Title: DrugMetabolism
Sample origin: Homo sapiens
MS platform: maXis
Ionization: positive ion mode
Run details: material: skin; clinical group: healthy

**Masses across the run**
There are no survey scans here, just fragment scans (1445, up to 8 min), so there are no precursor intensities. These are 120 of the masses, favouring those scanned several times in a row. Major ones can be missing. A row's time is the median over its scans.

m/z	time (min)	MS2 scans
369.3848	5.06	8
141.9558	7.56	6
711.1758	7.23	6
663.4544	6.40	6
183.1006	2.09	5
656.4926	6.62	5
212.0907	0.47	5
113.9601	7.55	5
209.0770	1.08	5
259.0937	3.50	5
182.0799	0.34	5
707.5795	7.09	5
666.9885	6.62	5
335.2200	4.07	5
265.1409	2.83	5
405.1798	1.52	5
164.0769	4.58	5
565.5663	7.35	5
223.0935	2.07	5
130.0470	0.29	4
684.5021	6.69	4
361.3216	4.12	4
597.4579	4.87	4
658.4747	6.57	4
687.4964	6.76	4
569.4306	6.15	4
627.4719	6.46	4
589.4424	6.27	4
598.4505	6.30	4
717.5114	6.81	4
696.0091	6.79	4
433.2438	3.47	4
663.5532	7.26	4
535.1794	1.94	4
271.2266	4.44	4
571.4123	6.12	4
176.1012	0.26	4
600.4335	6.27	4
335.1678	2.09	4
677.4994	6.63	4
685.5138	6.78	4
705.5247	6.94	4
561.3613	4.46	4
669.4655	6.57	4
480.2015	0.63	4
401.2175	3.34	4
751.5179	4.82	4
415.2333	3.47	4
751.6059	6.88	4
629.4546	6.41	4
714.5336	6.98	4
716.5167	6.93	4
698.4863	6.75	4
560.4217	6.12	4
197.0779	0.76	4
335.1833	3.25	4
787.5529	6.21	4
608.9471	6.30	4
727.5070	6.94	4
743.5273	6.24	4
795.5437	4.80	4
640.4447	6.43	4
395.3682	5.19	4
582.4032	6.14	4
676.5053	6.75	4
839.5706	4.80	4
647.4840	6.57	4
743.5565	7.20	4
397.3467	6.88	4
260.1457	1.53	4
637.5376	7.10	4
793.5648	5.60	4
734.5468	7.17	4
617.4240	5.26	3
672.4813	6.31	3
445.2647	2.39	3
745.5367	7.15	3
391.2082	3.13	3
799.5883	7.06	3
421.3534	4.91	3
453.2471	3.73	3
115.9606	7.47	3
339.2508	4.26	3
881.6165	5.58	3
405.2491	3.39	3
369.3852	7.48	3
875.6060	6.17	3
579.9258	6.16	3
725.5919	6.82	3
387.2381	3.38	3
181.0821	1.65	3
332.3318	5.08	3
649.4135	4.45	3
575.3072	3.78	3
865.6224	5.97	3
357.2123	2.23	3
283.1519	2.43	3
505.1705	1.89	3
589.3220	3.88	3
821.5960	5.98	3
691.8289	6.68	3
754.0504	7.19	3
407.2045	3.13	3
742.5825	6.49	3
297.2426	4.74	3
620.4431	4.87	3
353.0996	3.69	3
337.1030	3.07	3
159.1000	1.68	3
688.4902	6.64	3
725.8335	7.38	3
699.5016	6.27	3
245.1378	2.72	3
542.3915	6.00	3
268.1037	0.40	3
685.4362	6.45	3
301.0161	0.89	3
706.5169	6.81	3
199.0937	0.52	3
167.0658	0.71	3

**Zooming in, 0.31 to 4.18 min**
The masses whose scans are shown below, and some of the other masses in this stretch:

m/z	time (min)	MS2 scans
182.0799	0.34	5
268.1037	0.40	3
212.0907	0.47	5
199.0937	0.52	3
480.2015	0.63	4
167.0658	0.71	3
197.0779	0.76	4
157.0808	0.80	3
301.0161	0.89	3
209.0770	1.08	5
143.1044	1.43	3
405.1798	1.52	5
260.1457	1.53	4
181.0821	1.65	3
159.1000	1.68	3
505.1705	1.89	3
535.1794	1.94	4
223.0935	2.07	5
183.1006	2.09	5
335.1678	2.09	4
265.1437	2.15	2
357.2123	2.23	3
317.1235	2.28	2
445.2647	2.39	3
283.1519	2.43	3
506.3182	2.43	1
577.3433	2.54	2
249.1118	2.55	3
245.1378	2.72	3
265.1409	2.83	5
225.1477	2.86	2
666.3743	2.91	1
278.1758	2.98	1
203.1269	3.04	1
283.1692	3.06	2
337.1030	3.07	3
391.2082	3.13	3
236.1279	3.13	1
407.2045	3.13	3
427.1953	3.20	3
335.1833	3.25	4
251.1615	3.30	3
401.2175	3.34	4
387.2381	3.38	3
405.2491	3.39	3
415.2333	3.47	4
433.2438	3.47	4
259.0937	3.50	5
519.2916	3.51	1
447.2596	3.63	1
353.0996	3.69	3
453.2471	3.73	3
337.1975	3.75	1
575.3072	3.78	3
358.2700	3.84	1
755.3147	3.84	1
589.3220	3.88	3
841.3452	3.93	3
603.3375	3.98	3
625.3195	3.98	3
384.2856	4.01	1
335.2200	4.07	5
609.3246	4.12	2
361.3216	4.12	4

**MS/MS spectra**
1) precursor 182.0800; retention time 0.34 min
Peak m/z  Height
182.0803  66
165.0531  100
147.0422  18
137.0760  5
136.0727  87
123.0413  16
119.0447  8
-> [M+H]+ of Tyrosine (C9H11NO3); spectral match. NC(Cc1ccc(O)cc1)C(=O)O. Compound class: Organic acids and derivatives / Carboxylic acids and derivatives.
Peaks:
  147.0422 C9H7O2+ loss of H2O + NH3
  165.0531 C9H9O3+ loss of NH3
  182.0803 C9H12NO3+ (precursor)

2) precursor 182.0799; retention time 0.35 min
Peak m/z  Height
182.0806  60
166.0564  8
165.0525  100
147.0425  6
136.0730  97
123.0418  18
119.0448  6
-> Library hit: Tyrosine; C9H11NO3; [M+H]+; c1cc(CC(N)C(=O)O)ccc1O. Belongs to Organic acids and derivatives > Carboxylic acids and derivatives.
Peaks:
  123.0418 C7H7O2+ loss of C2H5NO
  147.0425 C9H7O2+ loss of H2O + NH3
  165.0525 C9H9O3+ loss of NH3
  182.0806 C9H12NO3+ (precursor)

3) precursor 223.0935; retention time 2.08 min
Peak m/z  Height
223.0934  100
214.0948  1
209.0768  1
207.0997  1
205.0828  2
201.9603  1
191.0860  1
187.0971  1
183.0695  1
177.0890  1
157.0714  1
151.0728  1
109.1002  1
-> Ion formula C10H16NaO4+; adduct and structure open.
Peaks:
  109.1002 C8H13+
  151.0728 C7H12NaO2+ loss of C3H4O2
  177.0890 C9H14NaO2+ loss of CH2O2
  187.0971 C9H15O4+ loss of CHNa
  205.0828 C10H14NaO3+ loss of H2O
  209.0768 C9H14NaO4+ loss of CH2
  223.0934 C10H16NaO4+ (precursor)

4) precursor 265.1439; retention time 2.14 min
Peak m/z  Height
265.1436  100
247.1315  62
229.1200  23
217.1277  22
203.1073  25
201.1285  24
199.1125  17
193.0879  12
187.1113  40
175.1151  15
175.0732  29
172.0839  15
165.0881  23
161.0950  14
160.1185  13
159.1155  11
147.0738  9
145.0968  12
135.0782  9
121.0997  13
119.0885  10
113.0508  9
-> Ion formula C15H21O4+; adduct and structure open.
Peaks:
  121.0997 C9H13+
  135.0782 C9H11O+
  159.1155 C12H15+
  161.0950 C11H13O+
  175.0732 C11H11O2+ loss of C4H10O2
  187.1113 C13H15O+ loss of C2H6O3
  199.1125 C14H15O+
  201.1285 C14H17O+ loss of CH2O2 + H2O
  203.1073 C13H15O2+ loss of C2H6O2
  229.1200 C15H17O2+ loss of 2 H2O
  247.1315 C15H19O3+ loss of H2O
  265.1436 C15H21O4+ (precursor)

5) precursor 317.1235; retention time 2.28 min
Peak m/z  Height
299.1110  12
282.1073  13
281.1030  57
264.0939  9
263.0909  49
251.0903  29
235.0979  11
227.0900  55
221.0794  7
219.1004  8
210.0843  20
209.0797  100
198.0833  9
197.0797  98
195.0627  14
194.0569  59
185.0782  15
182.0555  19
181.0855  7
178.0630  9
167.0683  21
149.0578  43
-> Ion formula C14H21O8+; adduct and structure open. May be an in-source fragment.
Peaks:
  149.0578 C9H9O2+
  167.0683 C9H11O3+
  181.0855 C10H13O3+
  185.0782 C9H13O4+
  197.0797 C10H13O4+
  209.0797 C11H13O4+
  219.1004 C13H15O3+
  221.0794 C12H13O4+
  227.0900 C11H15O5+ loss of C3H6O3
  235.0979 C13H15O4+
  251.0903 C13H15O5+
  263.0909 C14H15O5+ loss of 3 H2O
  281.1030 C14H17O6+ loss of 2 H2O
  299.1110 C14H19O7+ loss of H2O

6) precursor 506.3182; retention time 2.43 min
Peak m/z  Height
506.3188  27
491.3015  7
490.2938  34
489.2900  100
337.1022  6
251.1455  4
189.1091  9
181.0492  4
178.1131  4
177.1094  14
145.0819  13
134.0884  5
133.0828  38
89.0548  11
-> Ion formula C21H48NO12+; adduct and structure open. A better scan would help confirm this.

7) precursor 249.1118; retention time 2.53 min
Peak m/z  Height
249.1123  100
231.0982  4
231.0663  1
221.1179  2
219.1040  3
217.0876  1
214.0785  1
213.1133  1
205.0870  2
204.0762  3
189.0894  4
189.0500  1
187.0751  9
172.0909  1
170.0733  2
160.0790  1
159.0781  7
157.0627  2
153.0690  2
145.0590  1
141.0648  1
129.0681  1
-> Ion formula C14H17O4+; adduct and structure open.
Peaks:
  129.0681 C10H9+
  153.0690 C12H9+
  157.0627 C11H9O+ loss of C3H8O3
  159.0781 C11H11O+ loss of C3H6O3
  187.0751 C12H11O2+ loss of C2H6O2
  189.0894 C12H13O2+ loss of C2H4O2
  205.0870 C12H13O3+ loss of C2H4O
  221.1179 C13H17O3+ loss of CO
  231.0982 C14H15O3+ loss of H2O
  249.1123 C14H17O4+ (precursor)

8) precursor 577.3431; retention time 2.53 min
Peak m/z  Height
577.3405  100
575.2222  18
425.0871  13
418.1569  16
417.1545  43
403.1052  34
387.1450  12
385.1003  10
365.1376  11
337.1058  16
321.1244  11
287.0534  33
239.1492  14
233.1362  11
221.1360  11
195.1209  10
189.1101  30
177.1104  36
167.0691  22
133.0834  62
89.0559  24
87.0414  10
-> Best ion formula, uncertain: C25H53O14+. A better scan would help confirm this.

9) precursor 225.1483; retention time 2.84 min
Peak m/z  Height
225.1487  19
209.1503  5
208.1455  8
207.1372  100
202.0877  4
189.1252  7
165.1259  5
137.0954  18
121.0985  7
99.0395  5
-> Ion C13H21O3+, likely [M+H]+ of C13H20O3; structure open.
Peaks:
  137.0954 C9H13O+ loss of C4H8O2
  165.1259 C11H17O+ loss of C2H4O2
  189.1252 C13H17O+ loss of 2 H2O
  207.1372 C13H19O2+ loss of H2O
  225.1487 C13H21O3+ (precursor)

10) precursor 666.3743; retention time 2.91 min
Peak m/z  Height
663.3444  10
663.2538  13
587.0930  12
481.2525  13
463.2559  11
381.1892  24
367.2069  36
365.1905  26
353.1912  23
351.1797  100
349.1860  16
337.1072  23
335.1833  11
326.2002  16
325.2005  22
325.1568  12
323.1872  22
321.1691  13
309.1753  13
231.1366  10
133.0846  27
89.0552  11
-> Ranked ion formulas (unconfirmed): C35H57NO9P+ 0.08. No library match.

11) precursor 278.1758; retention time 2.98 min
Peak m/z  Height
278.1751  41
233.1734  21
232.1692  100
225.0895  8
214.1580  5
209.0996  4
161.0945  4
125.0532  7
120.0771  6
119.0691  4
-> Ion C16H24NO3+, likely [M+H]+ of C16H23NO3; structure open.
Peaks:
  119.0691 C5H11O3+
  161.0945 C11H13O+
  214.1580 C15H20N+ loss of CH2O2 + H2O
  232.1692 C15H22NO+ loss of CH2O2
  278.1751 C16H24NO3+ (precursor)

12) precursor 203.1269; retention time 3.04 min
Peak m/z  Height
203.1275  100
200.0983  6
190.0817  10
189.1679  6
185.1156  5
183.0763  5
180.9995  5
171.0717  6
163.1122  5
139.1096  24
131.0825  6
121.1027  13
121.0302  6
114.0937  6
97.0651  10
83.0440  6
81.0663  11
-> Ion C10H19O4+, likely [M+H]+ of C10H18O4; structure open.

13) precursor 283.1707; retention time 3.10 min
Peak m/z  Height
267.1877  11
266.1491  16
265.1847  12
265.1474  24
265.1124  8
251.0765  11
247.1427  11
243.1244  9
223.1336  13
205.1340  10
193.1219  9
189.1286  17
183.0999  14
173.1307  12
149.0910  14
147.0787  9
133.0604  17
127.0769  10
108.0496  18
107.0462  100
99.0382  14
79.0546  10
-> Best ion formula, uncertain: C19H23O2+. A better scan would help confirm this. Some main peaks are unassigned, so the spectrum may be mixed.

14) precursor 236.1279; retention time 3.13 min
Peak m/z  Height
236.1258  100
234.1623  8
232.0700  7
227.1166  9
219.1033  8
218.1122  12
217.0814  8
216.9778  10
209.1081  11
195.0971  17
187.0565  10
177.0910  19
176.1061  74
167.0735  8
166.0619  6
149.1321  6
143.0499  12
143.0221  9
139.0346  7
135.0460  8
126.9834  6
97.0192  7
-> Best ion formula, uncertain: C13H18NO3+.
Possible structures for C13H17NO3 [M+H]+ (probability):
  methyl (2S)-2-amino-3-(4-prop-2-enoxyphenyl)propanoate, C=CCOc1ccc(CC(N)C(=O)OC)cc1: 15%
  something else: 85%
Peaks:
  143.0499 C10H7O+
  149.1321 C11H17+ loss of C2HNO3
  176.1061 C11H14NO+ loss of C2H4O2
  177.0910 C11H13O2+ loss of C2H5NO
  236.1258 C13H18NO3+ (precursor)

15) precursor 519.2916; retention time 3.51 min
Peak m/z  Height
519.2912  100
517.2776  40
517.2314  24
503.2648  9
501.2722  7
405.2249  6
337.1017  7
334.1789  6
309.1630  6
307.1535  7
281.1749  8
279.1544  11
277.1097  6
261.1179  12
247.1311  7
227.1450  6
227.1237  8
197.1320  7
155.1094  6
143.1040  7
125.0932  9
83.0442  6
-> Best ion formula, uncertain: C27H44NaO8+. A better scan would help confirm this.

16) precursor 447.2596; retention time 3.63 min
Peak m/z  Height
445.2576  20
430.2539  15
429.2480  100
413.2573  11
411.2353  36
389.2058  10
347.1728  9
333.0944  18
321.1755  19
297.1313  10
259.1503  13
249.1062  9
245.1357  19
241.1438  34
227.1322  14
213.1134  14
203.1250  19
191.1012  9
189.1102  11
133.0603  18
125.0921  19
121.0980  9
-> Neutral losses: H2O to 429.2480, 2 H2O to 411.2353. Ranked ion formulas (unconfirmed): C23H35N4O5+ 0.25. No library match.

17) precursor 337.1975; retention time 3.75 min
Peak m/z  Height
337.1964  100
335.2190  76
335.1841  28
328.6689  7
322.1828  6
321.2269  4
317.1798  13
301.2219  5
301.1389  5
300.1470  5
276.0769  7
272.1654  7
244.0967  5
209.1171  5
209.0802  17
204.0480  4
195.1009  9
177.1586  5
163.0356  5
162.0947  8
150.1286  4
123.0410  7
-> Best ion formula, uncertain: C17H30NaO5+. Another ion of the same compound would help confirm this.

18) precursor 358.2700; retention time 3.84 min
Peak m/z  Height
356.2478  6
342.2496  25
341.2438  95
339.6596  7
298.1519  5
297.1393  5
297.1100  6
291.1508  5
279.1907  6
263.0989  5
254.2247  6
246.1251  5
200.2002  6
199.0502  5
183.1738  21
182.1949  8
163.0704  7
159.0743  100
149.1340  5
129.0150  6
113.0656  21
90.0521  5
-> Ion C18H36N3O4+, likely [M+H]+ of C18H35N3O4; structure open. Likely class: Carboxylic acids and derivatives.
Peaks:
  159.0743 C6H11N2O3+
  163.0704 C5H11N2O4+
  183.1738 C12H23O+
  200.2002 C12H26NO+
  341.2438 C18H33N2O4+ loss of NH3

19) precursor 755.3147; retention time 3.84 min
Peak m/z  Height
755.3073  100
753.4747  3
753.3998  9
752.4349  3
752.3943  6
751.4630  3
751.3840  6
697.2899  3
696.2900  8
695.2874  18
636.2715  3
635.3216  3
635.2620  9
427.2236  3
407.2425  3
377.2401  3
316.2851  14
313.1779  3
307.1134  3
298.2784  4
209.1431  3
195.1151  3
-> Best ion formula, uncertain: C34H52NaO17+. A better scan would help confirm this.
Peaks:
  377.2401 C24H34NaO2+
  755.3073 C34H52NaO17+ (precursor)

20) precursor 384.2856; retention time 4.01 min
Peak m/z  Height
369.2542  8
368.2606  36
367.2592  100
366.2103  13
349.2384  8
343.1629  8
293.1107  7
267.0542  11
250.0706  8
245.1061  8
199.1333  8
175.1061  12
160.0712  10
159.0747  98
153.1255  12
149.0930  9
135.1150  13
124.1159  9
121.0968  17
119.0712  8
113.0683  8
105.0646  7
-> Best ion formula, uncertain: C20H38N3O4+.
Peaks:
  105.0646 C3H9N2O2+
  119.0712 C5H11O3+
  121.0968 C4H13N2O2+
  135.1150 C10H15+
  149.0930 C5H13N2O3+
  159.0747 C6H11N2O3+
  160.0712 C5H10N3O3+
  175.1061 C7H15N2O3+
  199.1333 C11H19O3+
  367.2592 C20H35N2O4+ loss of NH3

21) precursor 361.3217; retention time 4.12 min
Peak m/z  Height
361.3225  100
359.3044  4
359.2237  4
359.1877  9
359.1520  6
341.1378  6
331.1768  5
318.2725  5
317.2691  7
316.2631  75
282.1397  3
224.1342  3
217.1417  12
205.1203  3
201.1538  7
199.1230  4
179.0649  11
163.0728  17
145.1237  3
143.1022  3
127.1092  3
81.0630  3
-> Ion formula C23H41N2O+; adduct and structure open. A better scan would help confirm this.
Peaks:
  316.2631 C21H34NO+ loss of C2H7N
  361.3225 C23H41N2O+ (precursor)

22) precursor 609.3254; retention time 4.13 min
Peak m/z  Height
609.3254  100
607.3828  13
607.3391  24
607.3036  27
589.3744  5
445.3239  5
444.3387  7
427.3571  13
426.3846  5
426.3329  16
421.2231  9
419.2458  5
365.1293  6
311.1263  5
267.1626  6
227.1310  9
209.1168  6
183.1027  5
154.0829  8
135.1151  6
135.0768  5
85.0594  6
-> Best ion formula, uncertain: C30H50NaO11+. Another ion of the same compound would help confirm this.

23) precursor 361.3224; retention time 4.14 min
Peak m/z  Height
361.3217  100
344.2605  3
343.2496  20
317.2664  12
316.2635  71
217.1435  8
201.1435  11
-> Ion formula C23H41N2O+; adduct and structure open. A better scan would help confirm this.
Peaks:
  316.2635 C21H34NO+ loss of C2H7N
  361.3217 C23H41N2O+ (precursor)

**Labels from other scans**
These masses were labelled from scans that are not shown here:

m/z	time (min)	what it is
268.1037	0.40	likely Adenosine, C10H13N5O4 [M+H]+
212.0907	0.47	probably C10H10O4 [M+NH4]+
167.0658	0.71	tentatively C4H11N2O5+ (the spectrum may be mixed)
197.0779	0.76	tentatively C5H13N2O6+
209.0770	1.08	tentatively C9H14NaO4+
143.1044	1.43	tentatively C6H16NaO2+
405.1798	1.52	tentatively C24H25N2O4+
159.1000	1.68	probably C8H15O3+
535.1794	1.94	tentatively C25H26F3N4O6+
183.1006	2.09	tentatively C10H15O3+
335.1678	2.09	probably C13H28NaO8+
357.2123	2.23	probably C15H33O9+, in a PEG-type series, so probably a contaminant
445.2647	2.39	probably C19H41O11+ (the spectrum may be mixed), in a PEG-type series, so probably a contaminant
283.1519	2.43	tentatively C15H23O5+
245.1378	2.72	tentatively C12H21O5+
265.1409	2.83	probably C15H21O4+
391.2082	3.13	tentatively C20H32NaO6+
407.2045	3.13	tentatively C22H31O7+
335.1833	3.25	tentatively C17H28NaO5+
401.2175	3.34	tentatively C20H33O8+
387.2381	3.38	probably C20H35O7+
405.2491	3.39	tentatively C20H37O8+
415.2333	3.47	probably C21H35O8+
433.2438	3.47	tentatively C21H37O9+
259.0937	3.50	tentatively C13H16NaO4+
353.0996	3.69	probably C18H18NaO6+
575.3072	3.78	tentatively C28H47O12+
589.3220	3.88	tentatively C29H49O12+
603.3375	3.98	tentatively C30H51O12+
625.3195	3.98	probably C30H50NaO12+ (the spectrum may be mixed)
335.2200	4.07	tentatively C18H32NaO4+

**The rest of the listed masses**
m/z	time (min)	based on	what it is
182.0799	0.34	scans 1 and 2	putatively Tyrosine, C9H11NO3 [M+H]+
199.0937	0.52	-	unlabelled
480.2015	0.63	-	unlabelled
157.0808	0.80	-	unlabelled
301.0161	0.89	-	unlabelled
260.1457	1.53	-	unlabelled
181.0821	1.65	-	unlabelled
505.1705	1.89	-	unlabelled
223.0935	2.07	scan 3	C10H16NaO4+
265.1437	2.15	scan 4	C15H21O4+
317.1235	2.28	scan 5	C14H21O8+
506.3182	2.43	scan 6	probably C21H48NO12+
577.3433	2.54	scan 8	tentatively C25H53O14+, in a PEG-type series, so probably a contaminant
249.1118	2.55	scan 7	C14H17O4+
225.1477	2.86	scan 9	probably C13H20O3 [M+H]+
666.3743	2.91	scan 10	unlabelled
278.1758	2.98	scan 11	probably C16H23NO3 [M+H]+
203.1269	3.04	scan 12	probably C10H18O4 [M+H]+
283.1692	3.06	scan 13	tentatively C19H23O2+ (the spectrum may be mixed)
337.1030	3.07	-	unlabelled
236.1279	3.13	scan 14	tentatively C13H18NO3+
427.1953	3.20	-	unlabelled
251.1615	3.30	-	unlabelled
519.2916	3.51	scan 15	tentatively C27H44NaO8+
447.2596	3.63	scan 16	unlabelled
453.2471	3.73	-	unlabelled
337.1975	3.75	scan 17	tentatively C17H30NaO5+
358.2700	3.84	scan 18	probably C18H35N3O4 [M+H]+
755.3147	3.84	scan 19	tentatively C34H52NaO17+
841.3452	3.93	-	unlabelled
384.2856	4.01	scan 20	tentatively C20H38N3O4+
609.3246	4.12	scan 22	tentatively C30H50NaO11+
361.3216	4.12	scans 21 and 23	probably C23H41N2O+